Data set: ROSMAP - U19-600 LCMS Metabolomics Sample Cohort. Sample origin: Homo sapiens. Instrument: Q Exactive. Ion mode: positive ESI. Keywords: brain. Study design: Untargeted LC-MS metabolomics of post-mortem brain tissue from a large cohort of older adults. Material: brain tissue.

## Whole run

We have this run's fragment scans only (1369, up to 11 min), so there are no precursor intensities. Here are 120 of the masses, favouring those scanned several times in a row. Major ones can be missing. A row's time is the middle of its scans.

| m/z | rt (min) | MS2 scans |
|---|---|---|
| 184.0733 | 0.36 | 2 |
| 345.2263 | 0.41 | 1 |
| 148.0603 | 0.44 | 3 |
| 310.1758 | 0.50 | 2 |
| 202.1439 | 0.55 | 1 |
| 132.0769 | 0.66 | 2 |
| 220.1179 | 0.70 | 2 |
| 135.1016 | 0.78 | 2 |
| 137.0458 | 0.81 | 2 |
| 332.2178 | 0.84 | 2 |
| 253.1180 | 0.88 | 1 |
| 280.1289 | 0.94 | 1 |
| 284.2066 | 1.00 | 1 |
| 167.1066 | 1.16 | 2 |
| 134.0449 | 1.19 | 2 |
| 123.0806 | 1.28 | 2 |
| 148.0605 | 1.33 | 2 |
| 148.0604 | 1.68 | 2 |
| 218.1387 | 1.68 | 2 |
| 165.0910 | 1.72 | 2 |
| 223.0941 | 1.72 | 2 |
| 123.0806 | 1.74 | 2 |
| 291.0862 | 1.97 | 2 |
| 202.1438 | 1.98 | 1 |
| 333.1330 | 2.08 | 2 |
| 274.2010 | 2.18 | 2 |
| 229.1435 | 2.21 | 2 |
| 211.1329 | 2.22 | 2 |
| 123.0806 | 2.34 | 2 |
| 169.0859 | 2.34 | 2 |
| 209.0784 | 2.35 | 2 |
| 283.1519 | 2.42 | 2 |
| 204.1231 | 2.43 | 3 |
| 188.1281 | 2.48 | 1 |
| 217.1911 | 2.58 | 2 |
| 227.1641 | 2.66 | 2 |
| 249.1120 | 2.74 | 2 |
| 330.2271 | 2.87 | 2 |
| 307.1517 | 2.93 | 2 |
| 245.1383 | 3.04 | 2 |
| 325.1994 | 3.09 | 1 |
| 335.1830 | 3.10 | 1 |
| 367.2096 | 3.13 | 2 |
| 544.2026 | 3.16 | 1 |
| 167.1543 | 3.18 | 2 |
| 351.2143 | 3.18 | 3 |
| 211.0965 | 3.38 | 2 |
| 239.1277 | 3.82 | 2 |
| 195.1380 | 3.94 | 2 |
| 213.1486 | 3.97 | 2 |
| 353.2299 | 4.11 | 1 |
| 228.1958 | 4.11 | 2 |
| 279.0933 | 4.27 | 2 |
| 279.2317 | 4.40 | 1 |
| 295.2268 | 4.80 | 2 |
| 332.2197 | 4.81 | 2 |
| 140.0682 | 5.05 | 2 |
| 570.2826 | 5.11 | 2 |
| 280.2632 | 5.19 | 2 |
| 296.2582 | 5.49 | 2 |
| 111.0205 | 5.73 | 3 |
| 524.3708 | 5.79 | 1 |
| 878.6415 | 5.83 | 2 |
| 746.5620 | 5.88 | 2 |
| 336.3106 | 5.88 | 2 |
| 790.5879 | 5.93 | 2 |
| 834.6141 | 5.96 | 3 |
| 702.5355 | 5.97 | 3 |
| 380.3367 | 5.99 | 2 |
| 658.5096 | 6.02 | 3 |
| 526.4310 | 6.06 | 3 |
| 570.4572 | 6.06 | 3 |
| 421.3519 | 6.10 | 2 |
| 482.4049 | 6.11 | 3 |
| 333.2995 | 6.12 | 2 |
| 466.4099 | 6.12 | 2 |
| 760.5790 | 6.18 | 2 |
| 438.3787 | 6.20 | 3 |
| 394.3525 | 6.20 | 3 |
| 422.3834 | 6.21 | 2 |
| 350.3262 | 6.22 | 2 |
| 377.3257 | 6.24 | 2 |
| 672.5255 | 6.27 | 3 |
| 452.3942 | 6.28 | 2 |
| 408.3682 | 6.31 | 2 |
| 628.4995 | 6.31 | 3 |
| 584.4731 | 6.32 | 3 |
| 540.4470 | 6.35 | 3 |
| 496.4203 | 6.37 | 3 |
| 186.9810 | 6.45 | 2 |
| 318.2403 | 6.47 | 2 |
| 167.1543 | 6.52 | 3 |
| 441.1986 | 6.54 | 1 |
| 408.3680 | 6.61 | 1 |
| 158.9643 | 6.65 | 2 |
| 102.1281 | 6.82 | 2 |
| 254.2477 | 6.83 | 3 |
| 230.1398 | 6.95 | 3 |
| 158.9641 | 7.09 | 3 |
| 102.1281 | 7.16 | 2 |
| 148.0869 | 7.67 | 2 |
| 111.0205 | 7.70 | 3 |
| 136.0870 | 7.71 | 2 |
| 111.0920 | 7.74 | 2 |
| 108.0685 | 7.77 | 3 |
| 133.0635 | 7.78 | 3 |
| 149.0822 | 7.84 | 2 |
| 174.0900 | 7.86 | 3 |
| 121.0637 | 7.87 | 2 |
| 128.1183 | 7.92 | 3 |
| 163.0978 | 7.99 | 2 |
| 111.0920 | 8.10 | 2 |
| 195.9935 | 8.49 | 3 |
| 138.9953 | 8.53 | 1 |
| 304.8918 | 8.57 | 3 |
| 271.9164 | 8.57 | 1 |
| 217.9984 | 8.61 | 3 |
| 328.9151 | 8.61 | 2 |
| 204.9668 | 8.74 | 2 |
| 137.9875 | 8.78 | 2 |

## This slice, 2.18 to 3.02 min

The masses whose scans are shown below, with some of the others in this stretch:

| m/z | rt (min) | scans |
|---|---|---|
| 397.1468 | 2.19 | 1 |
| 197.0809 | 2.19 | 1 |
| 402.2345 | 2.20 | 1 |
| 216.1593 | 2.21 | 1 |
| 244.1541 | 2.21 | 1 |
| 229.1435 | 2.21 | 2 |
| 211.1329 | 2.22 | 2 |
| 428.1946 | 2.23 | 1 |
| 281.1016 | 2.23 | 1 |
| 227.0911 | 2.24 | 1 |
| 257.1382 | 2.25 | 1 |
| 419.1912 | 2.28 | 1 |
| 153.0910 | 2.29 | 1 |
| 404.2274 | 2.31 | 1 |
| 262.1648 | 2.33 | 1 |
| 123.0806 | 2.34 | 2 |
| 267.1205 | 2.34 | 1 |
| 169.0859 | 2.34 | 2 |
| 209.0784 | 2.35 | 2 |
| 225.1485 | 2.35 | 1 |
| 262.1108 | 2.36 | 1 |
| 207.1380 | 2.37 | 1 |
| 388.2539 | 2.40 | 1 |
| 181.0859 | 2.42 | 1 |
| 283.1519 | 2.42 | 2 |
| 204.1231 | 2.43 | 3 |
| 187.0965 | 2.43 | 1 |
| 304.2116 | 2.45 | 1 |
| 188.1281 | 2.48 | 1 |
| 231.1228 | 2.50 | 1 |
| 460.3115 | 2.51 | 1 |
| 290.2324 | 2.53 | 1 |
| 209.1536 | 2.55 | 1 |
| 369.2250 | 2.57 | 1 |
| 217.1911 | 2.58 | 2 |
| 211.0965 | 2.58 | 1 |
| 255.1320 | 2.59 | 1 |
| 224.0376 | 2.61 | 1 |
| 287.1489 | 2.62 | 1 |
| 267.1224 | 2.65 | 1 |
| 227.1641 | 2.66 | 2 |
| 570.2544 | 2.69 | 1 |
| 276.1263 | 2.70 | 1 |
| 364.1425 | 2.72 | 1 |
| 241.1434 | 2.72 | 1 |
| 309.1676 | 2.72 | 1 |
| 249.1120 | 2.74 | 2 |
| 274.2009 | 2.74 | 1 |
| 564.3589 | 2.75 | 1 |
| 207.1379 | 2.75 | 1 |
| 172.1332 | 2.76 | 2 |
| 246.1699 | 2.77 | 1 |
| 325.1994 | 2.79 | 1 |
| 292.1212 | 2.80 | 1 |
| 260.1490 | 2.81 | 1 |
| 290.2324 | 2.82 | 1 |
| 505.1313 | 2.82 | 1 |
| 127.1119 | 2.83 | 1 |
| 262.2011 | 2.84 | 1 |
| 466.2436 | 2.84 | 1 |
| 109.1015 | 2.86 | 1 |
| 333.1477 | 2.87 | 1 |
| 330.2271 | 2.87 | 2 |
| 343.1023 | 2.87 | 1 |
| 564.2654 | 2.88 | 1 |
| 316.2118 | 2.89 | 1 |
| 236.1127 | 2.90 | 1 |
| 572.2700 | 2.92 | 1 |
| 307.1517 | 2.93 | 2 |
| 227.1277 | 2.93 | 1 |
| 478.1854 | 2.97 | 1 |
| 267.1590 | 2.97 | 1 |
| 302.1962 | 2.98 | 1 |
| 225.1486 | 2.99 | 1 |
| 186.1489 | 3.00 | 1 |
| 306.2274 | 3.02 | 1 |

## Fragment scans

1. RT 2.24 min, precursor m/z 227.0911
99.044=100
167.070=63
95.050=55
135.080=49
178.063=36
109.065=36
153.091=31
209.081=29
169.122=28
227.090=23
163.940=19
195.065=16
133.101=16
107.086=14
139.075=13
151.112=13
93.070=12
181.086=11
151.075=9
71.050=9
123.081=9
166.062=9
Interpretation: C11H15O5+; most likely C11H14O5 as [M+H]+. No structure assigned. (p = 0.89).
Peak formulas, by exact mass: 227.090 C11H15O5+ (precursor); 209.081 C11H13O4+ (loss of H2O); 195.065 C10H11O4+ (loss of CH4O); 181.086 C10H13O3+ (loss of CH2O2); 178.063 C10H10O3+•; 167.070 C9H11O3+ (loss of C2H4O2); 153.091 C9H13O2+ (loss of C2H2O3); 151.075 C9H11O2+ (loss of C2H4O3); 139.075 C8H11O2+ (loss of C3H4O3); 135.080 C9H11O+ (loss of C2H4O4); 123.081 C8H11O+ (loss of C3H4O4); 109.065 C7H9O+ (loss of C4H6O4); 107.086 C8H11+ (loss of C3H4O5); 99.044 C5H7O2+ (loss of C6H8O3); 95.050 C6H7O+ (loss of C5H8O4); 93.070 C7H9+ (loss of C4H6O5); 71.050 C4H7O+ (loss of C7H8O4)

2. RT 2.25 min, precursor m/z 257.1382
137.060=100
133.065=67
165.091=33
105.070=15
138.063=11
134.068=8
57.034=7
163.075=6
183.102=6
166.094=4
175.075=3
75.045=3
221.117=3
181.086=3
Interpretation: Ion formula C13H21O5+; adduct and structure open. (p = 1.00). Class: Phenol ethers.
Peak formulas, by exact mass: 183.102 C10H15O3+ (loss of C3H6O2); 165.091 C10H13O2+ (loss of C3H8O3); 163.075 C10H11O2+; 137.060 C8H9O2+ (loss of C5H12O3); 133.065 C9H9O+; 105.070 C8H9+ (loss of C5H12O5); 57.034 C3H5O+

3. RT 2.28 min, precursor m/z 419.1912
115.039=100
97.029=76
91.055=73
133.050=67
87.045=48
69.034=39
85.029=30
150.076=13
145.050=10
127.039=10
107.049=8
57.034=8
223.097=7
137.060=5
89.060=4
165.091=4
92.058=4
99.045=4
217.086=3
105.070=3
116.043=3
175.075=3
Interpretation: C19H31O10+; most likely C19H30O10 as [M+H]+. No structure assigned. (p = 0.84).
Peak formulas, by exact mass: 223.097 C12H15O4+ (loss of C7H16O6); 165.091 C10H13O2+; 145.050 C6H9O4+; 137.060 C8H9O2+; 133.050 C5H9O4+; 127.039 C6H7O3+; 115.039 C5H7O3+; 107.049 C7H7O+; 97.029 C5H5O2+; 91.055 C7H7+; 89.060 C4H9O2+; 87.045 C4H7O2+; 85.029 C4H5O2+; 69.034 C4H5O+; 57.034 C3H5O+
Possible structures for C19H30O10 [M+H]+ (probability): OCC1(O)COC(OCC2OC(OC=C3CCC4CC3C4)C(O)C(O)C2O)C1O (in silico) 8%; COc1cc(CCCO)ccc1OC(CO)COC1OC(CO)C(O)C(O)C1O 4%; something else 88%

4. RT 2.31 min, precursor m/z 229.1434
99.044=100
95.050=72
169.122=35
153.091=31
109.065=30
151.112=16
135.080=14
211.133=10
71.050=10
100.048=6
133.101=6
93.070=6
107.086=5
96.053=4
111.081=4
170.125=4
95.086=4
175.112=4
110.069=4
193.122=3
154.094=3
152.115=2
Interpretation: C12H21O4+; most likely C12H20O4 as [M+H]+. No structure assigned. (p = 0.96).
Peak formulas, by exact mass: 211.133 C12H19O3+ (loss of H2O); 169.122 C10H17O2+ (loss of C2H4O2); 153.091 C9H13O2+ (loss of C3H8O2); 151.112 C10H15O+ (loss of C2H6O3); 135.080 C9H11O+; 133.101 C10H13+; 111.081 C7H11O+ (loss of C5H10O3); 109.065 C7H9O+ (loss of C5H12O3); 107.086 C8H11+ (loss of C4H10O4); 99.044 C5H7O2+ (loss of C7H14O2); 95.086 C7H11+ (loss of C5H10O4); 95.050 C6H7O+ (loss of C6H14O3); 93.070 C7H9+ (loss of C5H12O4); 71.050 C4H7O+ (loss of C8H14O3)

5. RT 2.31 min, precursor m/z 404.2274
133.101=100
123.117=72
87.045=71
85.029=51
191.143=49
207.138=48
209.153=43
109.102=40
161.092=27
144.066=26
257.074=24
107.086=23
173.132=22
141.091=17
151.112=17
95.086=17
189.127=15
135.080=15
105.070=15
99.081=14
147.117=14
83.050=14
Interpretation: Ion formula C19H34NO8+; adduct and structure open. (p = 0.95). Class: Prenol lipids.
Peak formulas, by exact mass: 209.153 C13H21O2+ (loss of C6H13NO6); 207.138 C13H19O2+ (loss of C6H15NO6); 191.143 C13H19O+; 189.127 C13H17O+; 173.132 C13H17+; 151.112 C10H15O+; 147.117 C11H15+; 141.091 C8H13O2+; 135.080 C9H11O+; 133.101 C10H13+; 123.117 C9H15+; 109.102 C8H13+; 107.086 C8H11+; 105.070 C8H9+; 99.081 C6H11O+; 95.086 C7H11+; 87.045 C4H7O2+; 85.029 C4H5O2+; 83.050 C5H7O+

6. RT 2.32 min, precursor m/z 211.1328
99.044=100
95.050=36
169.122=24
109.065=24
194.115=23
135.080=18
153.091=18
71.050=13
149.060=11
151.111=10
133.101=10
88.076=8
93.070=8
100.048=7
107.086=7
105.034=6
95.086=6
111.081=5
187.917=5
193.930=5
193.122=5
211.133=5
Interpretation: Appears at about the same time as scan 4, and together they fit one molecule, C12H20O4, as [M+H]+ there and [M+H-H2O]+ here. That would make the ion C12H19O3+.
Peak formulas, by exact mass: 211.133 C12H19O3+ (precursor); 193.122 C12H17O2+ (loss of H2O); 169.122 C10H17O2+ (loss of C2H2O); 153.091 C9H13O2+ (loss of C3H6O); 151.111 C10H15O+ (loss of C2H4O2); 149.060 C9H9O2+; 135.080 C9H11O+ (loss of C3H8O2); 133.101 C10H13+ (loss of C2H6O3); 111.081 C7H11O+ (loss of C5H8O2); 109.065 C7H9O+ (loss of C5H10O2); 107.086 C8H11+ (loss of C4H8O3); 105.034 C7H5O+; 99.044 C5H7O2+ (loss of C7H12O); 95.086 C7H11+ (loss of C5H8O3); 95.050 C6H7O+ (loss of C6H12O2); 93.070 C7H9+ (loss of C5H10O3); 71.050 C4H7O+ (loss of C8H12O2)

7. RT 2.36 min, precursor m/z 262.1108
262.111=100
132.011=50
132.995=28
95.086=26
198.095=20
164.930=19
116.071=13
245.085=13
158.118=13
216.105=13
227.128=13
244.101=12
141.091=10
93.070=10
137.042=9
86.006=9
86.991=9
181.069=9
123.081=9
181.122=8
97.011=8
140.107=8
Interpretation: C11H20NO4S+; most likely C11H19NO4S as [M+H]+. No structure assigned. (p = 0.87). Class: Carboxylic acids and derivatives.
Peak formulas, by exact mass: 262.111 C11H20NO4S+ (precursor); 245.085 C11H17O4S+ (loss of NH3); 244.101 C11H18NO3S+ (loss of H2O); 216.105 C10H18NO2S+ (loss of CH2O2); 198.095 C10H16NOS+ (loss of CH2O2 + H2O); 181.122 C11H17O2+ (loss of H3NO2S); 181.069 C10H13OS+; 158.118 C8H16NO2+ (loss of C3H4O2S); 141.091 C8H13O2+ (loss of C3H7NO2S); 140.107 C8H14NO+ (loss of C3H6O3S); 137.042 C8H9S+; 132.995 C4H5O3S+ (loss of C7H15NO); 132.011 C4H6NO2S+ (loss of C7H14O2); 123.081 C8H11O+ (loss of C3H9NO3S); 116.071 C5H10NO2+ (loss of C6H10O2S); 97.011 C5H5S+ (loss of C6H15NO4); 95.086 C7H11+ (loss of C4H9NO4S); 93.070 C7H9+ (loss of C4H11NO4S); 86.991 C3H3OS+ (loss of C8H17NO3); 86.006 C3H4NS+ (loss of C8H16O4)
Possible structures for C11H19NO4S [M+H]+ (probability): O=C(O)CCCCCCC1NC(C(=O)O)CS1 (in silico) 18%; something else 82%

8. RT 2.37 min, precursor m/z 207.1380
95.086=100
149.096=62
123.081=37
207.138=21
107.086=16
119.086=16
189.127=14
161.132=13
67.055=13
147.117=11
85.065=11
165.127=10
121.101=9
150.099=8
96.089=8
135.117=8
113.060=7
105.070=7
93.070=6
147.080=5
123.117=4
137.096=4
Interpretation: Ion formula C13H19O2+; adduct and structure open. (p = 1.00).
Peak formulas, by exact mass: 207.138 C13H19O2+ (precursor); 189.127 C13H17O+ (loss of H2O); 165.127 C11H17O+ (loss of C2H2O); 161.132 C12H17+ (loss of CH2O2); 149.096 C10H13O+ (loss of C3H6O); 147.117 C11H15+ (loss of C2H4O2); 147.080 C10H11O+ (loss of C3H8O); 137.096 C9H13O+ (loss of C4H6O); 135.117 C10H15+ (loss of C3H4O2); 123.117 C9H15+ (loss of C4H4O2); 123.081 C8H11O+ (loss of C5H8O); 121.101 C9H13+ (loss of C4H6O2); 119.086 C9H11+ (loss of C4H8O2); 113.060 C6H9O2+ (loss of C7H10); 107.086 C8H11+ (loss of C5H8O2); 105.070 C8H9+ (loss of C5H10O2); 95.086 C7H11+ (loss of C6H8O2); 93.070 C7H9+ (loss of C6H10O2); 85.065 C5H9O+ (loss of C8H10O); 67.055 C5H7+ (loss of C8H12O2)

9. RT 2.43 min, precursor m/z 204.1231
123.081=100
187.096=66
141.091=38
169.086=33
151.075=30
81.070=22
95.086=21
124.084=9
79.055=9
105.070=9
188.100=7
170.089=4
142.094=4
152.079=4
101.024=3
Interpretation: Ion formula C9H18NO4+; adduct and structure open. (p = 1.00).
Peak formulas, by exact mass: 187.096 C9H15O4+ (loss of NH3); 169.086 C9H13O3+ (loss of H2O + NH3); 151.075 C9H11O2+ (loss of 2 H2O + NH3); 141.091 C8H13O2+ (loss of CH5NO2); 123.081 C8H11O+; 105.070 C8H9+; 95.086 C7H11+ (loss of C2H7NO4); 81.070 C6H9+ (loss of C3H9NO4); 79.055 C6H7+

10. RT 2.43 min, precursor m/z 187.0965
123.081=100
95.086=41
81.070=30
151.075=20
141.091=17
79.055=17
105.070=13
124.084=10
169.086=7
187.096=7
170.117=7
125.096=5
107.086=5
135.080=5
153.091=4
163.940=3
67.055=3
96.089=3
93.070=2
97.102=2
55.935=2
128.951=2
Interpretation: Ion formula C9H15O4+; adduct and structure open. (p = 1.00).
Peak formulas, by exact mass: 187.096 C9H15O4+ (precursor); 169.086 C9H13O3+ (loss of H2O); 151.075 C9H11O2+ (loss of 2 H2O); 141.091 C8H13O2+ (loss of CH2O2); 125.096 C8H13O+ (loss of CH2O3); 123.081 C8H11O+ (loss of CH2O2 + H2O); 107.086 C8H11+ (loss of CH4O4); 105.070 C8H9+; 95.086 C7H11+ (loss of C2H4O4); 81.070 C6H9+ (loss of C3H6O4); 79.055 C6H7+ (loss of C3H8O4)

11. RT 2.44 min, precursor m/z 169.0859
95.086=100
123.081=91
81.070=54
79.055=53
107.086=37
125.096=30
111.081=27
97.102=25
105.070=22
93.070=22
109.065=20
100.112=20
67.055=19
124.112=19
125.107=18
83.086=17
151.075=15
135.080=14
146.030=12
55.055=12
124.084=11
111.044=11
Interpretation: Ion formula C9H13O3+; adduct and structure open. (p = 1.00).
Peak formulas, by exact mass: 151.075 C9H11O2+ (loss of H2O); 125.096 C8H13O+ (loss of CO2); 123.081 C8H11O+ (loss of CH2O2); 111.081 C7H11O+ (loss of C2H2O2); 111.044 C6H7O2+ (loss of C3H6O); 109.065 C7H9O+ (loss of C2H4O2); 107.086 C8H11+ (loss of CH2O3); 105.070 C8H9+ (loss of CH2O2 + H2O); 97.102 C7H13+ (loss of C2O3); 95.086 C7H11+ (loss of C2H2O3); 93.070 C7H9+ (loss of C2H4O3); 83.086 C6H11+ (loss of C3H2O3); 81.070 C6H9+ (loss of C3H4O3); 79.055 C6H7+ (loss of C3H6O3); 67.055 C5H7+ (loss of C4H6O3); 55.055 C4H7+ (loss of C5H6O3)

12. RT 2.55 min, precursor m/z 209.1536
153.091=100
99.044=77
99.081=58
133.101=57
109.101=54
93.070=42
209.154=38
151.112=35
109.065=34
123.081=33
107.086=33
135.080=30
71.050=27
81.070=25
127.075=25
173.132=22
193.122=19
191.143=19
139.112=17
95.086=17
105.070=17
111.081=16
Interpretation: Ion formula C13H21O2+; adduct and structure open. (p = 1.00).
Peak formulas, by exact mass: 209.154 C13H21O2+ (precursor); 193.122 C12H17O2+ (loss of CH4); 191.143 C13H19O+ (loss of H2O); 173.132 C13H17+ (loss of 2 H2O); 153.091 C9H13O2+ (loss of C4H8); 151.112 C10H15O+ (loss of C3H6O); 139.112 C9H15O+ (loss of C4H6O); 135.080 C9H11O+ (loss of C4H10O); 133.101 C10H13+ (loss of C3H8O2); 127.075 C7H11O2+ (loss of C6H10); 123.081 C8H11O+ (loss of C5H10O); 111.081 C7H11O+ (loss of C6H10O); 109.101 C8H13+ (loss of C5H8O2); 109.065 C7H9O+ (loss of C6H12O); 107.086 C8H11+ (loss of C5H10O2); 105.070 C8H9+ (loss of C5H12O2); 99.081 C6H11O+ (loss of C7H10O); 99.044 C5H7O2+ (loss of C8H14); 95.086 C7H11+ (loss of C6H10O2); 93.070 C7H9+ (loss of C6H12O2); 81.070 C6H9+ (loss of C7H12O2); 71.050 C4H7O+ (loss of C9H14O)

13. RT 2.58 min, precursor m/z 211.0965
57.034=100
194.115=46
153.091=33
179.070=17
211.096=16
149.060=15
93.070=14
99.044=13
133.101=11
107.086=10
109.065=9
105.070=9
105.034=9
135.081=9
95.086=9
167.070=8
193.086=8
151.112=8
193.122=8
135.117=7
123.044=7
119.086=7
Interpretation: Ion formula C11H15O4+; adduct and structure open. (p = 1.00).
Peak formulas, by exact mass: 211.096 C11H15O4+ (precursor); 193.086 C11H13O3+ (loss of H2O); 179.070 C10H11O3+ (loss of CH4O); 167.070 C9H11O3+ (loss of C2H4O); 153.091 C9H13O2+ (loss of C2H2O2); 149.060 C9H9O2+ (loss of C2H6O2); 135.081 C9H11O+ (loss of C2H4O3); 133.101 C10H13+ (loss of CH2O4); 123.044 C7H7O2+ (loss of C4H8O2); 119.086 C9H11+ (loss of C2H4O4); 109.065 C7H9O+ (loss of C4H6O3); 107.086 C8H11+ (loss of C3H4O4); 105.070 C8H9+ (loss of C3H6O4); 105.034 C7H5O+ (loss of C4H10O3); 99.044 C5H7O2+ (loss of C6H8O2); 95.086 C7H11+ (loss of C4H4O4); 93.070 C7H9+ (loss of C4H6O4); 57.034 C3H5O+ (loss of C8H10O3)

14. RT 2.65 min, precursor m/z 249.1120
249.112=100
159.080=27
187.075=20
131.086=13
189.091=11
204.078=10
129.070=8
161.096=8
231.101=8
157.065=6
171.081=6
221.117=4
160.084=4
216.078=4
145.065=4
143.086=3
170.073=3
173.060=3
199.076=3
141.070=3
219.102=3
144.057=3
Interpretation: Ion formula C14H17O4+; adduct and structure open. (p = 1.00).
Peak formulas, by exact mass: 249.112 C14H17O4+ (precursor); 231.101 C14H15O3+ (loss of H2O); 221.117 C13H17O3+ (loss of CO); 219.102 C13H15O3+ (loss of CH2O); 216.078 C13H12O3+•; 204.078 C12H12O3+•; 199.076 C13H11O2+; 189.091 C12H13O2+ (loss of C2H4O2); 187.075 C12H11O2+ (loss of C2H6O2); 173.060 C11H9O2+ (loss of C3H8O2); 171.081 C12H11O+ (loss of C2H6O3); 170.073 C12H10O+•; 161.096 C11H13O+ (loss of C3H4O3); 159.080 C11H11O+ (loss of C3H6O3); 157.065 C11H9O+ (loss of C3H8O3); 145.065 C10H9O+ (loss of C4H8O3); 144.057 C10H8O+•; 143.086 C11H11+ (loss of C3H6O4); 141.070 C11H9+ (loss of C3H8O4); 131.086 C10H11+ (loss of C4H6O4); 129.070 C10H9+ (loss of C4H8O4)

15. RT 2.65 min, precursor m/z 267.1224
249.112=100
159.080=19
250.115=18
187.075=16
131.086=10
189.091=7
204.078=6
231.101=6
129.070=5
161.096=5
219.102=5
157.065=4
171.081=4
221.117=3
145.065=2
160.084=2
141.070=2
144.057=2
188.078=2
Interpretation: C14H19O5+; most likely C14H18O5 as [M+H]+. No structure assigned. (p = 0.95).
Peak formulas, by exact mass: 249.112 C14H17O4+ (loss of H2O); 231.101 C14H15O3+ (loss of 2 H2O); 219.102 C13H15O3+ (loss of CH4O2); 189.091 C12H13O2+ (loss of C2H6O3); 187.075 C12H11O2+; 161.096 C11H13O+ (loss of C3H6O4); 159.080 C11H11O+ (loss of C3H8O4); 131.086 C10H11+ (loss of C4H8O5); 129.070 C10H9+ (loss of C4H10O5)

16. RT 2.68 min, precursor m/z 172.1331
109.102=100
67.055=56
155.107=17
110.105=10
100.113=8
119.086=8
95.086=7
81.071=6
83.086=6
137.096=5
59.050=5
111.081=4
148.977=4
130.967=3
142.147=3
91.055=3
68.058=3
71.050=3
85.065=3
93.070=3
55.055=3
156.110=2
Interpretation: C9H18NO2+; most likely C9H14O2 as [M+NH4]+. No structure assigned. (p = 0.95).
Peak formulas, by exact mass: 155.107 C9H15O2+ (loss of NH3); 137.096 C9H13O+ (loss of H2O + NH3); 119.086 C9H11+ (loss of 2 H2O + NH3); 109.102 C8H13+ (loss of CH5NO2); 95.086 C7H11+ (loss of C2H7NO2); 83.086 C6H11+ (loss of C3H7NO2); 81.071 C6H9+ (loss of C3H9NO2); 67.055 C5H7+ (loss of C4H11NO2); 59.050 C3H7O+ (loss of C6H11NO)

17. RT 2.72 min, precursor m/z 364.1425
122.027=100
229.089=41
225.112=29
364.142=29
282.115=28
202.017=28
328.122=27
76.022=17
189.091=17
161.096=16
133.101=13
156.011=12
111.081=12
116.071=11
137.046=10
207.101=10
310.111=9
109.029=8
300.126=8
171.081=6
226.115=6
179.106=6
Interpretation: C15H26NO7S+; most likely C15H25NO7S as [M+H]+. No structure assigned. (p = 0.96). Class: Carboxylic acids and derivatives.
Peak formulas, by exact mass: 364.142 C15H26NO7S+ (precursor); 328.122 C15H22NO5S+ (loss of 2 H2O); 310.111 C15H20NO4S+ (loss of 3 H2O); 300.126 C14H22NO4S+ (loss of CH2O2 + H2O); 229.089 C11H17O3S+ (loss of C4H9NO4); 225.112 C12H17O4+ (loss of C3H9NO3S); 207.101 C12H15O3+; 202.017 C7H8NO4S+ (loss of C8H18O3); 189.091 C12H13O2+; 179.106 C11H15O2+ (loss of C4H11NO5S); 171.081 C12H11O+; 161.096 C11H13O+; 156.011 C6H6NO2S+; 133.101 C10H13+; 122.027 C3H8NO2S+; 116.071 C5H10NO2+; 111.081 C7H11O+; 109.029 C6H5O2+; 76.022 C2H6NS+

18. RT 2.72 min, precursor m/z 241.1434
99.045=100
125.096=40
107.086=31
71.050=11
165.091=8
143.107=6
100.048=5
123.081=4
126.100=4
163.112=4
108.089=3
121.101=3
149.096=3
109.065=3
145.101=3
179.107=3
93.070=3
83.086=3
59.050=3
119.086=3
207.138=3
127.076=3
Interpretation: C13H21O4+; most likely C13H20O4 as [M+H]+. No structure assigned. (p = 0.86).
Peak formulas, by exact mass: 165.091 C10H13O2+ (loss of C3H8O2); 143.107 C8H15O2+ (loss of C5H6O2); 125.096 C8H13O+ (loss of C5H8O3); 123.081 C8H11O+ (loss of C5H10O3); 107.086 C8H11+ (loss of C5H10O4); 99.045 C5H7O2+ (loss of C8H14O2); 71.050 C4H7O+ (loss of C9H14O3)
Possible structures for C13H20O4 [M+H]+ (probability): 6,6-dimethylundecane-2,5,7,10-tetrone, CC(=O)CCC(=O)C(C)(C)C(=O)CCC(C)=O (in silico) 13%; tridecane-2,5,9,12-tetrone, CC(=O)CCC(=O)CCCC(=O)CCC(C)=O 8%; CC12CCC3(OO1)C(C)(C)CCC(=O)C3(C)O2 3%; something else 76%

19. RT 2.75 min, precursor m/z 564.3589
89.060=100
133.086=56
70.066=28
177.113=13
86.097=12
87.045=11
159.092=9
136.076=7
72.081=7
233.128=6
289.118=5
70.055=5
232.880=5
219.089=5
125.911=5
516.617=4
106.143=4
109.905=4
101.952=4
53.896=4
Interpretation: Ion formula C24H54NO13+; adduct and structure open. (p = 0.97).
Peak formulas, by exact mass: 177.113 C8H17O4+; 133.086 C6H13O3+; 89.060 C4H9O2+; 87.045 C4H7O2+

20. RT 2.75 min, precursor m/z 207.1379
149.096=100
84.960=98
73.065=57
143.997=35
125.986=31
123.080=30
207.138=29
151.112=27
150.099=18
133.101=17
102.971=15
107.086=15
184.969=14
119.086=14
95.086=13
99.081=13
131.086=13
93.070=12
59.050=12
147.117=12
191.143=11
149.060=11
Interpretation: Ion formula C13H19O2+; adduct and structure open. May be an in-source fragment. (p = 0.99).
Peak formulas, by exact mass: 207.138 C13H19O2+ (precursor); 151.112 C10H15O+ (loss of C3H4O); 149.096 C10H13O+ (loss of C3H6O); 149.060 C9H9O2+ (loss of C4H10); 147.117 C11H15+ (loss of C2H4O2); 133.101 C10H13+ (loss of C3H6O2); 131.086 C10H11+ (loss of C3H8O2); 123.080 C8H11O+ (loss of C5H8O); 119.086 C9H11+ (loss of C4H8O2); 107.086 C8H11+ (loss of C5H8O2); 99.081 C6H11O+ (loss of C7H8O); 95.086 C7H11+ (loss of C6H8O2); 93.070 C7H9+ (loss of C6H10O2); 73.065 C4H9O+ (loss of C9H10O); 59.050 C3H7O+ (loss of C10H12O)

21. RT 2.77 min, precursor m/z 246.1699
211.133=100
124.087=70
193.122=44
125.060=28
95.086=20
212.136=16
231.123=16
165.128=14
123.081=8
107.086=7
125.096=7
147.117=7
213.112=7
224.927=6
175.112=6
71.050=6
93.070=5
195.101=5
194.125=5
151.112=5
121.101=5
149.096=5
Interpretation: C12H24NO4+; most likely C12H20O4 as [M+NH4]+. No structure assigned. (p = 0.99).
Peak formulas, by exact mass: 211.133 C12H19O3+ (loss of H2O + NH3); 193.122 C12H17O2+ (loss of 2 H2O + NH3); 175.112 C12H15O+; 165.128 C11H17O+; 151.112 C10H15O+; 149.096 C10H13O+; 147.117 C11H15+; 125.096 C8H13O+ (loss of C4H11NO3); 125.060 C7H9O2+; 123.081 C8H11O+; 121.101 C9H13+; 107.086 C8H11+; 95.086 C7H11+ (loss of C5H13NO4); 93.070 C7H9+; 71.050 C4H7O+ (loss of C8H17NO3)

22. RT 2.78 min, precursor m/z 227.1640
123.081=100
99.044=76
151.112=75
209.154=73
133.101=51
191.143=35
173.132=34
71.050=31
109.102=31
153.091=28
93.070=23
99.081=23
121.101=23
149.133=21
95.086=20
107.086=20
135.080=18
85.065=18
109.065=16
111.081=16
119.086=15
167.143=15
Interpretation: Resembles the [M+H]+ spectrum of 7-methylidene-10-oxo-4-propan-2-ylundec-5-enoic acid (C=C(C=CC(CCC(=O)O)C(C)C)CCC(C)=O, m/z 253.1798); the precursor differs by -C2H2. Ion C13H23O3+, neutral C13H22O3. The formula is firmer than the structure.
Peak formulas, by exact mass: 209.154 C13H21O2+ (loss of H2O); 191.143 C13H19O+ (loss of 2 H2O); 173.132 C13H17+ (loss of 3 H2O); 167.143 C11H19O+ (loss of C2H4O2); 153.091 C9H13O2+ (loss of C4H10O); 151.112 C10H15O+ (loss of C3H8O2); 149.133 C11H17+ (loss of C2H6O3); 133.101 C10H13+; 123.081 C8H11O+ (loss of C5H12O2); 121.101 C9H13+ (loss of C4H10O3); 119.086 C9H11+; 111.081 C7H11O+ (loss of C6H12O2); 109.102 C8H13+ (loss of C5H10O3); 109.065 C7H9O+ (loss of C6H14O2); 107.086 C8H11+ (loss of C5H12O3); 99.044 C5H7O2+ (loss of C8H16O); 95.086 C7H11+ (loss of C6H12O3); 93.070 C7H9+ (loss of C6H14O3); 85.065 C5H9O+ (loss of C8H14O2); 71.050 C4H7O+ (loss of C9H16O2)

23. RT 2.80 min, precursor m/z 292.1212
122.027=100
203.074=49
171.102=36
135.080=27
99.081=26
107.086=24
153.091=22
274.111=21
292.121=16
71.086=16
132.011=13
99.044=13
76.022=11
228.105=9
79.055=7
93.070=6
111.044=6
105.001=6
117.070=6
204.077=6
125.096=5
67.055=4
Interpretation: C12H22NO5S+; most likely C12H21NO5S as [M+H]+. No structure assigned. (p = 0.99). Class: Carboxylic acids and derivatives.
Peak formulas, by exact mass: 292.121 C12H22NO5S+ (precursor); 274.111 C12H20NO4S+ (loss of H2O); 228.105 C11H18NO2S+ (loss of CH2O2 + H2O); 203.074 C9H15O3S+ (loss of C3H7NO2); 171.102 C9H15O3+ (loss of C3H7NO2S); 153.091 C9H13O2+ (loss of C3H9NO3S); 135.080 C9H11O+; 132.011 C4H6NO2S+ (loss of C8H16O3); 125.096 C8H13O+ (loss of C4H9NO4S); 122.027 C3H8NO2S+ (loss of C9H14O3); 117.070 C9H9+; 111.044 C6H7O2+ (loss of C6H15NO3S); 107.086 C8H11+ (loss of C4H11NO5S); 105.001 C3H5O2S+ (loss of C9H17NO3); 99.081 C6H11O+ (loss of C6H11NO4S); 99.044 C5H7O2+ (loss of C7H15NO3S); 93.070 C7H9+ (loss of C5H13NO5S); 79.055 C6H7+; 76.022 C2H6NS+; 71.086 C5H11+; 67.055 C5H7+

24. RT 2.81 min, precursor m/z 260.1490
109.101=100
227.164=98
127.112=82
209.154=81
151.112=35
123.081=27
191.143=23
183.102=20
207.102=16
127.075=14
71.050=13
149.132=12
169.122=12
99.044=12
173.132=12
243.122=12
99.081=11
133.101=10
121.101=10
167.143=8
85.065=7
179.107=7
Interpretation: C12H22NO5+; most likely C12H18O5 as [M+NH4]+. No structure assigned. (p = 0.97).
Peak formulas, by exact mass: 243.122 C12H19O5+ (loss of NH3); 207.102 C12H15O3+ (loss of 2 H2O + NH3); 183.102 C10H15O3+ (loss of C2H7NO2); 179.107 C11H15O2+; 169.122 C10H17O2+ (loss of C2H5NO3); 167.143 C11H19O+ (loss of CH3NO4); 151.112 C10H15O+ (loss of C2H7NO4); 149.132 C11H17+ (loss of CH5NO5); 133.101 C10H13+; 127.112 C8H15O+ (loss of C4H7NO4); 127.075 C7H11O2+ (loss of C5H11NO3); 123.081 C8H11O+ (loss of C4H11NO4); 121.101 C9H13+ (loss of C3H9NO5); 109.101 C8H13+ (loss of C4H9NO5); 99.081 C6H11O+ (loss of C6H11NO4); 99.044 C5H7O2+ (loss of C7H15NO3); 85.065 C5H9O+ (loss of C7H13NO4); 71.050 C4H7O+ (loss of C8H15NO4)

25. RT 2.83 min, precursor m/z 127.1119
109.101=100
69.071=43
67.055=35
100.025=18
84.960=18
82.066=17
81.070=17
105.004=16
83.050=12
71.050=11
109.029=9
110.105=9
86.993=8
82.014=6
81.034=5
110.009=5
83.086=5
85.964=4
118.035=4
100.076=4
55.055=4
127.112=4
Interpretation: Ion formula C8H15O+; adduct and structure open. (p = 1.00).
Peak formulas, by exact mass: 127.112 C8H15O+ (precursor); 109.101 C8H13+ (loss of H2O); 83.086 C6H11+ (loss of C2H4O); 83.050 C5H7O+ (loss of C3H8); 81.070 C6H9+ (loss of C2H6O); 71.050 C4H7O+ (loss of C4H8); 69.071 C5H9+ (loss of C3H6O); 67.055 C5H7+ (loss of C3H8O)
Possible structures for C8H14O [M+H]+ (probability): sulcatone, CC(=O)CCC=C(C)C 17%; 5-Octen-2-one, CCC=CCCC(C)=O 5%; 5-Methyl-5-hepten-2-one, CC=C(C)CCC(C)=O 5%; something else 73%

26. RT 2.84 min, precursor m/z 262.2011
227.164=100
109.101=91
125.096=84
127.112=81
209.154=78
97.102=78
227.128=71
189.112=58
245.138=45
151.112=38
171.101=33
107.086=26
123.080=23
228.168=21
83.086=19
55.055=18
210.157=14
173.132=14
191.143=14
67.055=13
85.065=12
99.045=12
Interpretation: C13H28NO4+; most likely C13H24O4 as [M+NH4]+. No structure assigned. (p = 0.96).
Peak formulas, by exact mass: 227.164 C13H23O3+ (loss of H2O + NH3); 209.154 C13H21O2+ (loss of 2 H2O + NH3); 191.143 C13H19O+; 189.112 C9H17O4+ (loss of C4H11N); 173.132 C13H17+; 151.112 C10H15O+; 127.112 C8H15O+ (loss of C5H13NO3); 125.096 C8H13O+; 123.080 C8H11O+; 109.101 C8H13+; 107.086 C8H11+; 99.045 C5H7O2+; 97.102 C7H13+ (loss of C6H15NO4); 85.065 C5H9O+ (loss of C8H19NO3); 83.086 C6H11+ (loss of C7H17NO4); 67.055 C5H7+; 55.055 C4H7+

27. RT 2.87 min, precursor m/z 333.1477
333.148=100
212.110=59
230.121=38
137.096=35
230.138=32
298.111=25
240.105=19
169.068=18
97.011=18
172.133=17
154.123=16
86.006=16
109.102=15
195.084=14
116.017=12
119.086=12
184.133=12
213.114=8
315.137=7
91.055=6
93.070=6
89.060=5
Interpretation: C14H25N2O5S+; most likely C14H24N2O5S as [M+H]+. No structure assigned. (p = 0.91).
Peak formulas, by exact mass: 333.148 C14H25N2O5S+ (precursor); 298.111 C14H20NO4S+ (loss of H2O + NH3); 240.105 C12H18NO2S+ (loss of C2H7NO3); 230.138 C11H20NO4+ (loss of C3H5NOS); 230.121 C11H20NO2S+ (loss of C3H5NO3); 212.110 C11H18NOS+ (loss of C3H7NO4); 195.084 C11H15OS+ (loss of C3H10N2O4); 184.133 C10H18NO2+ (loss of C4H7NO3S); 172.133 C9H18NO2+ (loss of C5H7NO3S); 169.068 C9H13OS+ (loss of C5H12N2O4); 154.123 C9H16NO+ (loss of C5H9NO4S); 137.096 C9H13O+ (loss of C5H12N2O4S); 119.086 C9H11+; 116.017 C4H6NOS+; 109.102 C8H13+; 97.011 C5H5S+; 93.070 C7H9+; 91.055 C7H7+; 89.060 C4H9O2+; 86.006 C3H4NS+
Possible structures for C14H24N2O5S [M+H]+ (probability): O=C(O)CCCCCCCC1NC(C(=O)NCC(=O)O)CS1 (in silico) 17%; something else 83%

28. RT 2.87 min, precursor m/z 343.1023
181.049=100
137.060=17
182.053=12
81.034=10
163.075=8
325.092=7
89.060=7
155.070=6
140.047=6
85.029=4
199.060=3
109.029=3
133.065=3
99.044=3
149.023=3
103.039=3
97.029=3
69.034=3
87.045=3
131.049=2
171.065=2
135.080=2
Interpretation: Ion formula C15H19O9+; adduct and structure open. (p = 1.00).
Peak formulas, by exact mass: 325.092 C15H17O8+ (loss of H2O); 181.049 C9H9O4+ (loss of C6H10O5); 163.075 C10H11O2+ (loss of C5H8O7); 155.070 C8H11O3+ (loss of C7H8O6); 137.060 C8H9O2+; 89.060 C4H9O2+; 85.029 C4H5O2+; 81.034 C5H5O+

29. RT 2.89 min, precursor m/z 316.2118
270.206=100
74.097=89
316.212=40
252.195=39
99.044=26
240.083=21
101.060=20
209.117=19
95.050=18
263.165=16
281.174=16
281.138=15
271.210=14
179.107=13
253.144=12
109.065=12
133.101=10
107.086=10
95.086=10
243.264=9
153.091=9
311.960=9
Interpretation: Ion formula C16H30NO5+; adduct and structure open. (p = 0.99).
Peak formulas, by exact mass: 316.212 C16H30NO5+ (precursor); 270.206 C15H28NO3+ (loss of CH2O2); 263.165 C16H23O3+ (loss of 2 H2O + NH3); 253.144 C14H21O4+; 153.091 C9H13O2+ (loss of C7H17NO3); 133.101 C10H13+; 109.065 C7H9O+; 107.086 C8H11+; 101.060 C5H9O2+; 99.044 C5H7O2+; 95.086 C7H11+; 95.050 C6H7O+; 74.097 C4H12N+

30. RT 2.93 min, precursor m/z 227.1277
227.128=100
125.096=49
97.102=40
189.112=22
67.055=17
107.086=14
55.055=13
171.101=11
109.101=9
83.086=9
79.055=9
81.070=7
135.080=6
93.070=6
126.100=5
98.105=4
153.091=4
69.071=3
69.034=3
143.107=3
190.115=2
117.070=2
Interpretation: Ion formula C12H19O4+; adduct and structure open. May be an in-source fragment. (p = 1.00).
Peak formulas, by exact mass: 227.128 C12H19O4+ (precursor); 189.112 C9H17O4+ (loss of C3H2); 171.101 C9H15O3+ (loss of C3H4O); 153.091 C9H13O2+ (loss of C3H6O2); 143.107 C8H15O2+ (loss of C4H4O2); 135.080 C9H11O+ (loss of C3H8O3); 125.096 C8H13O+ (loss of C4H6O3); 117.070 C9H9+; 109.101 C8H13+ (loss of C4H6O4); 107.086 C8H11+ (loss of C4H8O4); 97.102 C7H13+ (loss of C5H6O4); 93.070 C7H9+ (loss of C5H10O4); 83.086 C6H11+ (loss of C6H8O4); 81.070 C6H9+ (loss of C6H10O4); 79.055 C6H7+ (loss of C6H12O4); 69.071 C5H9+ (loss of C7H10O4); 69.034 C4H5O+ (loss of C8H14O3); 67.055 C5H7+ (loss of C7H12O4); 55.055 C4H7+ (loss of C8H12O4)

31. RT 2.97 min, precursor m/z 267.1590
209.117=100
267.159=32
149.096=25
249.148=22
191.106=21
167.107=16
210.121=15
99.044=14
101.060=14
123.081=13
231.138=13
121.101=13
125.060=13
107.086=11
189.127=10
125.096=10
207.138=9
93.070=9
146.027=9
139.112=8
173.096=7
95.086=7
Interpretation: Ion formula C15H23O4+; adduct and structure open. (p = 1.00).
Peak formulas, by exact mass: 267.159 C15H23O4+ (precursor); 249.148 C15H21O3+ (loss of H2O); 231.138 C15H19O2+ (loss of 2 H2O); 209.117 C12H17O3+ (loss of C3H6O); 207.138 C13H19O2+ (loss of C2H4O2); 191.106 C12H15O2+ (loss of C3H8O2); 189.127 C13H17O+ (loss of C2H6O3); 173.096 C12H13O+; 167.107 C10H15O2+ (loss of C5H8O2); 149.096 C10H13O+ (loss of C5H10O3); 139.112 C9H15O+ (loss of C6H8O3); 125.096 C8H13O+ (loss of C7H10O3); 125.060 C7H9O2+ (loss of C8H14O2); 123.081 C8H11O+ (loss of C7H12O3); 121.101 C9H13+ (loss of C6H10O4); 107.086 C8H11+ (loss of C7H12O4); 101.060 C5H9O2+ (loss of C10H14O2); 99.044 C5H7O2+ (loss of C10H16O2); 95.086 C7H11+ (loss of C8H12O4); 93.070 C7H9+ (loss of C8H14O4)

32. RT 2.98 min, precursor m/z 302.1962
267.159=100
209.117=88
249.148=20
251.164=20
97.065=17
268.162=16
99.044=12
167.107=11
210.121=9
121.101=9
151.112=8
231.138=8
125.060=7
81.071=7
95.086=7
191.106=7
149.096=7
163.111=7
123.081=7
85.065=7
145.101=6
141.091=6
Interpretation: C15H28NO5+; most likely C15H24O5 as [M+NH4]+. No structure assigned. (p = 0.96).
Peak formulas, by exact mass: 267.159 C15H23O4+ (loss of H2O + NH3); 249.148 C15H21O3+ (loss of 2 H2O + NH3); 231.138 C15H19O2+; 209.117 C12H17O3+; 191.106 C12H15O2+; 167.107 C10H15O2+ (loss of C5H13NO3); 163.111 C11H15O+; 151.112 C10H15O+ (loss of C5H13NO4); 149.096 C10H13O+; 145.101 C11H13+; 141.091 C8H13O2+ (loss of C7H15NO3); 125.060 C7H9O2+ (loss of C8H19NO3); 123.081 C8H11O+ (loss of C7H17NO4); 121.101 C9H13+ (loss of C6H15NO5); 99.044 C5H7O2+; 97.065 C6H9O+; 95.086 C7H11+; 85.065 C5H9O+; 81.071 C6H9+

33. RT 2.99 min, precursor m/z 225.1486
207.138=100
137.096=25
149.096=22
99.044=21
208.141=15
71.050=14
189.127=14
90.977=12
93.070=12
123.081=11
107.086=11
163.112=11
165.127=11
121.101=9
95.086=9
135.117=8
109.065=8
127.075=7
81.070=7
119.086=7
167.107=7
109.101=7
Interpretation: Ion formula C13H21O3+; adduct and structure open. (p = 1.00).
Peak formulas, by exact mass: 207.138 C13H19O2+ (loss of H2O); 189.127 C13H17O+ (loss of 2 H2O); 167.107 C10H15O2+ (loss of C3H6O); 165.127 C11H17O+ (loss of C2H4O2); 163.112 C11H15O+ (loss of C2H6O2); 149.096 C10H13O+ (loss of C3H8O2); 137.096 C9H13O+ (loss of C4H8O2); 135.117 C10H15+ (loss of C3H6O3); 127.075 C7H11O2+ (loss of C6H10O); 123.081 C8H11O+ (loss of C5H10O2); 121.101 C9H13+ (loss of C4H8O3); 119.086 C9H11+ (loss of C4H10O3); 109.101 C8H13+ (loss of C5H8O3); 109.065 C7H9O+ (loss of C6H12O2); 107.086 C8H11+ (loss of C5H10O3); 99.044 C5H7O2+ (loss of C8H14O); 95.086 C7H11+ (loss of C6H10O3); 93.070 C7H9+ (loss of C6H12O3); 81.070 C6H9+ (loss of C7H12O3); 71.050 C4H7O+ (loss of C9H14O2)

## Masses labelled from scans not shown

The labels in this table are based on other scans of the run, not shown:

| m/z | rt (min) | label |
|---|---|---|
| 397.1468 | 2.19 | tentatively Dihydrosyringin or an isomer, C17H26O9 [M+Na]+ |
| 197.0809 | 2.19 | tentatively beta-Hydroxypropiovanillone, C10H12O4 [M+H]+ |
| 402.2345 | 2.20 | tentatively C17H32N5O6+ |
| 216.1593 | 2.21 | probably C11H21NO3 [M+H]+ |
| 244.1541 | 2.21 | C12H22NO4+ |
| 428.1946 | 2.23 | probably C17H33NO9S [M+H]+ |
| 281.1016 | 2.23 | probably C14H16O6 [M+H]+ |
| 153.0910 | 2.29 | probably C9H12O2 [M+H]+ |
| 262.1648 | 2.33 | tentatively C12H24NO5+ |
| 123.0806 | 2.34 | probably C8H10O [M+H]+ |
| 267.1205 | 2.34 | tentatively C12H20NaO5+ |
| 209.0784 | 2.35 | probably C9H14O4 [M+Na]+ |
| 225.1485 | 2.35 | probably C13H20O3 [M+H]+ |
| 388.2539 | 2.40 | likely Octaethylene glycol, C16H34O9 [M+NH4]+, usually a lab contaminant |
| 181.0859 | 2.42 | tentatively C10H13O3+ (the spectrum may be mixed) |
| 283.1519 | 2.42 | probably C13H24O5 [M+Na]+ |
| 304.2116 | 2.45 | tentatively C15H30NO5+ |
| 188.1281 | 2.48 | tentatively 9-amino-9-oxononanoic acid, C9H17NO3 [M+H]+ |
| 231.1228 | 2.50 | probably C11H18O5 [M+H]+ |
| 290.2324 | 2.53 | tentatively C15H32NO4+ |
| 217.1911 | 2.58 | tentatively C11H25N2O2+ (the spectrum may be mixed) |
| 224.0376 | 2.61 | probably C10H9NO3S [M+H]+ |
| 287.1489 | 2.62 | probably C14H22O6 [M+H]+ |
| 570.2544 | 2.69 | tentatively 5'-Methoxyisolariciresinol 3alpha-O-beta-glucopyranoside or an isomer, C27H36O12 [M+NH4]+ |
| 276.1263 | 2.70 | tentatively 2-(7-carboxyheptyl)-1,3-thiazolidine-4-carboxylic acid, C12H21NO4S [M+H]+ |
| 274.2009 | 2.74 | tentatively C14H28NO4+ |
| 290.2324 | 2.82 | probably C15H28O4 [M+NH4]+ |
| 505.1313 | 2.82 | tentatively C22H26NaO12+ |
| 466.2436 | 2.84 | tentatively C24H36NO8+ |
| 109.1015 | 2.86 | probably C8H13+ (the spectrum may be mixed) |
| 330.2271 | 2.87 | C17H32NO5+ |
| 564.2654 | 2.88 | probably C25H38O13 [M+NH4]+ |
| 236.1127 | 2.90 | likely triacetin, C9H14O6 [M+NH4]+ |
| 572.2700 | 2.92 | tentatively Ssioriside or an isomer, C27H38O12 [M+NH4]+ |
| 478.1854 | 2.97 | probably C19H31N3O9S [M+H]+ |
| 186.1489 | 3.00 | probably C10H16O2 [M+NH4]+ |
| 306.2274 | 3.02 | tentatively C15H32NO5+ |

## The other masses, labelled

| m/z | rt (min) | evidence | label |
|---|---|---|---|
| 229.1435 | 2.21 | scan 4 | probably C12H20O4 [M+H]+ |
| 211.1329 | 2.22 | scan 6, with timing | probably [M+H-H2O]+ of the molecule that gives 229.1435 (C12H20O4) |
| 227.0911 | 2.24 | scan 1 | probably C11H14O5 [M+H]+ |
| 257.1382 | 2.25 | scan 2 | C13H21O5+ |
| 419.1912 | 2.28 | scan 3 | probably C19H30O10 [M+H]+ |
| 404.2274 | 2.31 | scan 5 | C19H34NO8+ |
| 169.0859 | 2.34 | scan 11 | C9H13O3+ |
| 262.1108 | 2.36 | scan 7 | probably C11H19NO4S [M+H]+ |
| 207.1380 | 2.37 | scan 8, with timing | probably [M+H-H2O]+ of the molecule that gives 225.1485 (C13H20O3) |
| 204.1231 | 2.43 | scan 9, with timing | probably [M+NH4]+ of the molecule that gives 209.0784 (C9H14O4) |
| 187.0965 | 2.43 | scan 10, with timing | probably [M+H]+ of the molecule that gives 209.0784 (C9H14O4) |
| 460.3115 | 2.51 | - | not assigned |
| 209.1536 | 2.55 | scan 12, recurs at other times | C13H21O2+ (perhaps background, or a peak's tail) |
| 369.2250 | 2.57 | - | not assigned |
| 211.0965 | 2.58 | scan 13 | C11H15O4+ |
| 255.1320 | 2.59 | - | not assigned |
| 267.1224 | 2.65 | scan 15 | probably C14H18O5 [M+H]+ |
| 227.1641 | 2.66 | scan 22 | probably C13H22O3 [M+H]+ |
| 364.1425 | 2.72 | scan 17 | probably C15H25NO7S [M+H]+ |
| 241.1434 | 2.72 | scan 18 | probably C13H20O4 [M+H]+ |
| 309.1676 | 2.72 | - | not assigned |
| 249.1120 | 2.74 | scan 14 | C14H17O4+ |
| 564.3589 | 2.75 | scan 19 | C24H54NO13+ |
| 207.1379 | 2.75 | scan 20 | C13H19O2+ |
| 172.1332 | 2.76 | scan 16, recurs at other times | probably C9H14O2 [M+NH4]+ (perhaps background, or a peak's tail) |
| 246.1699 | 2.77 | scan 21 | probably C12H20O4 [M+NH4]+ |
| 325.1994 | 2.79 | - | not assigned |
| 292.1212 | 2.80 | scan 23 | probably C12H21NO5S [M+H]+ |
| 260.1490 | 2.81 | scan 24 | probably C12H18O5 [M+NH4]+ |
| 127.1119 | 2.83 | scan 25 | C8H15O+ |
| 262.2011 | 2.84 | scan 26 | probably C13H24O4 [M+NH4]+ |
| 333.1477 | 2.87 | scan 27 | probably C14H24N2O5S [M+H]+ |
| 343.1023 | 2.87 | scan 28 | C15H19O9+ |
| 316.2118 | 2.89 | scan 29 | C16H30NO5+ |
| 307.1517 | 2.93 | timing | probably [M+Na]+ of the molecule that gives 302.1962 (C15H24O5) |
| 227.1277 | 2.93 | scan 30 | C12H19O4+ |
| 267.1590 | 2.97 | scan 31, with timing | probably [M+H-H2O]+ of the molecule that gives 302.1962 (C15H24O5) |
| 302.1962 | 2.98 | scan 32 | probably C15H24O5 [M+NH4]+ |
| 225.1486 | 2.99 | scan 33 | C13H21O3+ |

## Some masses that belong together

- At 2.21 min, 2 masses probably come from one molecule, C12H20O4: 229.1435 [M+H]+ and 211.1329 [M+H-H2O]+.
- At 2.35 min, 3 masses probably come from one molecule, C9H14O4: 209.0784 [M+Na]+, 187.0965 [M+H]+ and 204.1231 [M+NH4]+.
- At 2.35 min, 2 masses probably come from one molecule, C13H20O3: 225.1485 [M+H]+ and 207.1380 [M+H-H2O]+.
- At 2.98 min, 3 masses probably come from one molecule, C15H24O5: 302.1962 [M+NH4]+, 307.1517 [M+Na]+ and 267.1590 [M+H-H2O]+.